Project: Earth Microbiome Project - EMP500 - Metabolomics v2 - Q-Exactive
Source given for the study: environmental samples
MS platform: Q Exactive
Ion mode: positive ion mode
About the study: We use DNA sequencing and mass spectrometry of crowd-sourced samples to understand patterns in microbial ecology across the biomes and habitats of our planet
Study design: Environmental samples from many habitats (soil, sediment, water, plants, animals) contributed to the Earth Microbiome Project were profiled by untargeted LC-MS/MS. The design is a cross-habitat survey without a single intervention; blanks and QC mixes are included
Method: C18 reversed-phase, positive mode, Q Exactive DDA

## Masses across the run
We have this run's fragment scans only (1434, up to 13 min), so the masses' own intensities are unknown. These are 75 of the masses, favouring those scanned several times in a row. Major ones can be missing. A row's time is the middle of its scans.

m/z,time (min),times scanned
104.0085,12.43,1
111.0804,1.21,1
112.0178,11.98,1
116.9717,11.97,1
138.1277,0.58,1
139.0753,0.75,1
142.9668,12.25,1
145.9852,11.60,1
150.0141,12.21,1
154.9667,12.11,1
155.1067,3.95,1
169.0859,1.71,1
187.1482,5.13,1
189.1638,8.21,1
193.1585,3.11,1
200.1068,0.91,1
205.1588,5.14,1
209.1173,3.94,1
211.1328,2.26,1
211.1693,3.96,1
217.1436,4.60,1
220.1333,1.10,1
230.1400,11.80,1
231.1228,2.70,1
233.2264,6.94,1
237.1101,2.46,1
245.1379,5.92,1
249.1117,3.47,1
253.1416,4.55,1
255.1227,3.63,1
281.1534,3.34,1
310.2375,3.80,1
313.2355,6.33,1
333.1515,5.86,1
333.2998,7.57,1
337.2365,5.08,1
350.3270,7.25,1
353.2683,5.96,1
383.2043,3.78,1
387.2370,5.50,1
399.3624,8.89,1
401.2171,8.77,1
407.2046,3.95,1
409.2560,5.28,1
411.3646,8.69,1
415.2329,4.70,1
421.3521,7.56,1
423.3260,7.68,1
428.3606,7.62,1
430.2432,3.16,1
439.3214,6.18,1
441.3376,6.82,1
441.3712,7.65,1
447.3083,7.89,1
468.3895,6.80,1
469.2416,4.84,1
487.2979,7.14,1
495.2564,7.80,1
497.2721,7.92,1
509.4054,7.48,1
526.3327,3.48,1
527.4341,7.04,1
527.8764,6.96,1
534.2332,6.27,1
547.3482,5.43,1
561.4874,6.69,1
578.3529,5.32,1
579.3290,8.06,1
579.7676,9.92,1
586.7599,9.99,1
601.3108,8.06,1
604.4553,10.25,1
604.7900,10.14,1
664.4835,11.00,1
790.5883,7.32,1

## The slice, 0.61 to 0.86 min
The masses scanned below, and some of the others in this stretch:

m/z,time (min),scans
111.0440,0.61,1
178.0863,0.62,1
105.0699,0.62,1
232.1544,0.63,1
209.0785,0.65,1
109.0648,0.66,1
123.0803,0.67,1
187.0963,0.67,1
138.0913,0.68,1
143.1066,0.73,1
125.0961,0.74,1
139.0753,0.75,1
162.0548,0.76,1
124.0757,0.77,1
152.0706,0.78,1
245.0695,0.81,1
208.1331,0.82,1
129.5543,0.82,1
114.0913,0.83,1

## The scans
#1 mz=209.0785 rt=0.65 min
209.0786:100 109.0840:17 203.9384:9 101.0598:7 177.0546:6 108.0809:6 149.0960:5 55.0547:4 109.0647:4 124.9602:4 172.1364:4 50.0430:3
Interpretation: Ion formula probably C9H14NaO4+. Another ion of the same compound would help confirm this.

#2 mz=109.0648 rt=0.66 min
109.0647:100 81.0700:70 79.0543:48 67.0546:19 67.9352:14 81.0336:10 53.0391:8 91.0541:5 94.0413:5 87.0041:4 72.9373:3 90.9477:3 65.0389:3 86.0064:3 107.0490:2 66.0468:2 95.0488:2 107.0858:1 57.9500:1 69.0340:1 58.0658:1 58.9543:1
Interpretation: Composition C7H9O+; not identified further.
Assigned peaks: m/z 53.0391 C4H5+ (loss of C3H4O) | m/z 67.0546 C5H7+ (loss of C2H2O) | m/z 79.0543 C6H7+ (loss of CH2O) | m/z 81.0336 C5H5O+ (loss of C2H4) | m/z 81.0700 C6H9+ (loss of CO) | m/z 91.0541 C7H7+ (loss of H2O) | m/z 109.0647 precursor

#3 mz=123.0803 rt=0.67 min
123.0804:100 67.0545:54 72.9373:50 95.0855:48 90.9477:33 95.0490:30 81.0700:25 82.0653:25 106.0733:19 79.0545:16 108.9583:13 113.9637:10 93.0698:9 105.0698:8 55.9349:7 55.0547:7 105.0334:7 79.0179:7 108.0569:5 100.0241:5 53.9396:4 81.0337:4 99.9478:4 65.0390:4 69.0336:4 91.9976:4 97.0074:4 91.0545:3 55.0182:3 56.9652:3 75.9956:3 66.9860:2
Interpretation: Composition C8H11O+; not identified further.
Assigned peaks: m/z 55.0182 C3H3O+ (loss of C5H8) | m/z 55.0547 C4H7+ (loss of C4H4O) | m/z 65.0390 C5H5+ (loss of C3H6O) | m/z 67.0545 C5H7+ (loss of C3H4O) | m/z 69.0336 C4H5O+ (loss of C4H6) | m/z 79.0179 C5H3O+ (loss of C3H8) | m/z 79.0545 C6H7+ (loss of C2H4O) | m/z 81.0337 C5H5O+ (loss of C3H6) | m/z 81.0700 C6H9+ (loss of C2H2O) | m/z 91.0545 C7H7+ (loss of CH4O) | m/z 93.0698 C7H9+ (loss of CH2O) | m/z 95.0490 C6H7O+ (loss of C2H4) | m/z 95.0855 C7H11+ (loss of CO) | m/z 105.0698 C8H9+ (loss of H2O) | m/z 123.0804 precursor

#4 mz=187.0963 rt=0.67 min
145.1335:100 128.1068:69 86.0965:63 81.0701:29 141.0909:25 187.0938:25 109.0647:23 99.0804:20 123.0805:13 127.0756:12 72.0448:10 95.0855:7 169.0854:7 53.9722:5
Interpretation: Mass differences fit CH2O2 to 141.0909, C2H4O2 to 127.0756, CH2O2 + H2O to 123.0805. By mass alone: 141.0909 C8H13O2+, 127.0756 C7H11O2+, 123.0805 C8H11O+, 109.0647 C7H9O+, 99.0804 C6H11O+, 95.0855 C7H11+, 81.0701 C6H9+.

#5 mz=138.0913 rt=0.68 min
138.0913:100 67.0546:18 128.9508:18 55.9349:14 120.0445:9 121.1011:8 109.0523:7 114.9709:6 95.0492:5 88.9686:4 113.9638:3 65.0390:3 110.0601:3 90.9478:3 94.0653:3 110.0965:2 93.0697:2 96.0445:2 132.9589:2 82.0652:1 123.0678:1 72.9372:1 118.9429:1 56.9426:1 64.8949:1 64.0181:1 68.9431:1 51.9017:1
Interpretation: Ion formula probably C8H12NO+.

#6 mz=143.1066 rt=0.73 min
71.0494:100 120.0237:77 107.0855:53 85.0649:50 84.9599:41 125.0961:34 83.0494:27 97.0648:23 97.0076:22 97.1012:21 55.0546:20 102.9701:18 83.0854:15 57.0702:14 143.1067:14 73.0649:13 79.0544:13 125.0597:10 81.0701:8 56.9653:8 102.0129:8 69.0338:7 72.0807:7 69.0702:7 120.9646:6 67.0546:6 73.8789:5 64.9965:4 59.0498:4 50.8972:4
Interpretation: Composition C8H15O2+; not identified further.
Assigned peaks: m/z 55.0546 C4H7+ (loss of C4H8O2) | m/z 57.0702 C4H9+ (loss of C4H6O2) | m/z 59.0498 C3H7O+ (loss of C5H8O) | m/z 67.0546 C5H7+ (loss of C3H8O2) | m/z 69.0338 C4H5O+ (loss of C4H10O) | m/z 69.0702 C5H9+ (loss of C3H6O2) | m/z 71.0494 C4H7O+ (loss of C4H8O) | m/z 73.0649 C4H9O+ (loss of C4H6O) | m/z 79.0544 C6H7+ | m/z 81.0701 C6H9+ (loss of C2H6O2) | m/z 83.0494 C5H7O+ (loss of C3H8O) | m/z 83.0854 C6H11+ (loss of C2H4O2) | m/z 85.0649 C5H9O+ (loss of C3H6O) | m/z 97.0648 C6H9O+ (loss of C2H6O) | m/z 97.1012 C7H13+ (loss of CH2O2) | m/z 107.0855 C8H11+ (loss of 2 H2O) | m/z 125.0961 C8H13O+ (loss of H2O) | m/z 143.1067 precursor

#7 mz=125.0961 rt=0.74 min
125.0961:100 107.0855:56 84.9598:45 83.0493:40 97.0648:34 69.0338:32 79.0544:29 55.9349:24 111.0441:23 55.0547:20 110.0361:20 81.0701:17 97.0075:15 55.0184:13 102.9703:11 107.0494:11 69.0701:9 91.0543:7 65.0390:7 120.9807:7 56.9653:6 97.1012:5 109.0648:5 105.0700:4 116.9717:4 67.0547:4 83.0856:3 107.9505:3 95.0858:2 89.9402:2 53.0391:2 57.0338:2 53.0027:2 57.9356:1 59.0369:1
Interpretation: Composition C8H13O+; not identified further.
Assigned peaks: m/z 55.0184 C3H3O+ (loss of C5H10) | m/z 55.0547 C4H7+ (loss of C4H6O) | m/z 65.0390 C5H5+ (loss of C3H8O) | m/z 67.0547 C5H7+ (loss of C3H6O) | m/z 69.0338 C4H5O+ (loss of C4H8) | m/z 69.0701 C5H9+ (loss of C3H4O) | m/z 79.0544 C6H7+ (loss of C2H6O) | m/z 81.0701 C6H9+ (loss of C2H4O) | m/z 83.0493 C5H7O+ (loss of C3H6) | m/z 83.0856 C6H11+ (loss of C2H2O) | m/z 91.0543 C7H7+ | m/z 95.0858 C7H11+ (loss of CH2O) | m/z 97.0648 C6H9O+ (loss of C2H4) | m/z 97.1012 C7H13+ (loss of CO) | m/z 107.0855 C8H11+ (loss of H2O) | m/z 109.0648 C7H9O+ (loss of CH4) | m/z 125.0961 precursor
Ranked candidates for C8H12O [M+H]+: 2,3-Dimethyl-2-cyclohexen-1-one, CC1=C(C)C(=O)CCC1 0.04 | 2-propylcyclopent-3-en-1-one, CCCC1C=CCC1=O 0.04 | 5-ethyl-4-methylcyclopent-2-en-1-one, CCC1C(=O)C=CC1C 0.03 | not listed 0.89

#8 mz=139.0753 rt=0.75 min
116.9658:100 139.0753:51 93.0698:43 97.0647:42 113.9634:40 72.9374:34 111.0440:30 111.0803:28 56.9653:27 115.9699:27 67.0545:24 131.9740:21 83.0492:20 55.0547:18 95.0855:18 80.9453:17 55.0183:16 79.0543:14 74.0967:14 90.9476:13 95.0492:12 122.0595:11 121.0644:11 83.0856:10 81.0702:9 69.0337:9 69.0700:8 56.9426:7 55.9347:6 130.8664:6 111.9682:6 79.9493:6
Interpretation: Composition C8H11O2+; not identified further.

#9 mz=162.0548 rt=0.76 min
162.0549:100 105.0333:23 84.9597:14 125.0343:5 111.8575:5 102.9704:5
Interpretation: Composition C9H8NO2+; not identified further.

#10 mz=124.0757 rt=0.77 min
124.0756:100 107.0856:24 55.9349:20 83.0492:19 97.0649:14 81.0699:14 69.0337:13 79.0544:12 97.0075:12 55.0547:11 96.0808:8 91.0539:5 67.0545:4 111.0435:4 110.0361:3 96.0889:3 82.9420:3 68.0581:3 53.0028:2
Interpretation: Ion formula probably C7H10NO+.
Assigned peaks: m/z 53.0028 C3HO+ (loss of C4H9N) | m/z 55.0547 C4H7+ (loss of C3H3NO) | m/z 67.0545 C5H7+ (loss of C2H3NO) | m/z 69.0337 C4H5O+ (loss of C3H5N) | m/z 79.0544 C6H7+ (loss of CH3NO) | m/z 81.0699 C6H9+ (loss of HNCO) | m/z 83.0492 C5H7O+ (loss of C2H3N) | m/z 96.0808 C6H10N+ (loss of CO) | m/z 97.0649 C6H9O+ (loss of HCN) | m/z 124.0756 precursor

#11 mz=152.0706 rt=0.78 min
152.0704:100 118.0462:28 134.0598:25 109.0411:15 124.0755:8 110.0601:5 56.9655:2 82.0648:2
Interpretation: Likely formula C8H9NO2 ([M+H]+, ion C8H10NO2+).

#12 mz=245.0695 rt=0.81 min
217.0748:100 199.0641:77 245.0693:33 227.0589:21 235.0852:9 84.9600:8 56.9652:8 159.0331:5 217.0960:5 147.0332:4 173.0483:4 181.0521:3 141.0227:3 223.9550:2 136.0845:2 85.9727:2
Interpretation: Reads as metal adduct ion.

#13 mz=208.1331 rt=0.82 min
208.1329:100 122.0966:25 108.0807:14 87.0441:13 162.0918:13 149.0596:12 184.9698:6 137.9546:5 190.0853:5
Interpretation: Composition C12H18NO2+; not identified further.
Assigned peaks: m/z 87.0441 C4H7O2+ (loss of C8H11N) | m/z 108.0807 C7H10N+ (loss of C5H8O2) | m/z 122.0966 C8H12N+ (loss of C4H6O2) | m/z 149.0596 C9H9O2+ (loss of C3H9N) | m/z 162.0918 C10H12NO+ (loss of C2H6O) | m/z 208.1329 precursor

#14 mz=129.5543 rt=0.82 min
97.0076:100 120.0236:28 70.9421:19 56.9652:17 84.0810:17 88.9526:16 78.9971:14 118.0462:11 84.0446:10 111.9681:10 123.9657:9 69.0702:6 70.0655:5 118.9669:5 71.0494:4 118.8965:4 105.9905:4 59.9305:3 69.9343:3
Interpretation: Unknown.

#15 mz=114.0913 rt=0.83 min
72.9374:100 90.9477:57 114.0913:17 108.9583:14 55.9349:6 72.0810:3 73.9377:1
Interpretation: Ion formula probably C6H12NO+. Much of the strong signal is not assigned to this ion.

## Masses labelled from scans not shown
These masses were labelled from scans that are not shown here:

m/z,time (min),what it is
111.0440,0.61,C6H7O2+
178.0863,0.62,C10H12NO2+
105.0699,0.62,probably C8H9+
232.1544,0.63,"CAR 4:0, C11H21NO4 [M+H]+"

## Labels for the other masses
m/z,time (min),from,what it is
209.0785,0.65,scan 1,tentatively C9H14NaO4+
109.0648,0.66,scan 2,C7H9O+
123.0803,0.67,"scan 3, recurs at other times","C8H11O+ (perhaps background, or a peak's tail)"
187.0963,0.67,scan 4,unknown
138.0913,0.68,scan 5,tentatively C8H12NO+
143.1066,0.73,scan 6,C8H15O2+
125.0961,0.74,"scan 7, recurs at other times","C8H13O+ (perhaps background, or a peak's tail)"
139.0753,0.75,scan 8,probably C8H11O2+
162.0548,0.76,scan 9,probably C9H8NO2+
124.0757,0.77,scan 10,tentatively C7H10NO+
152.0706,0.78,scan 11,probably C8H9NO2 [M+H]+
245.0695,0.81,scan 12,probably a metal adduct ion
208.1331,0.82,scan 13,C12H18NO2+
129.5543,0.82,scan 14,unknown
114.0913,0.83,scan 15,tentatively C6H12NO+ (the spectrum may be mixed)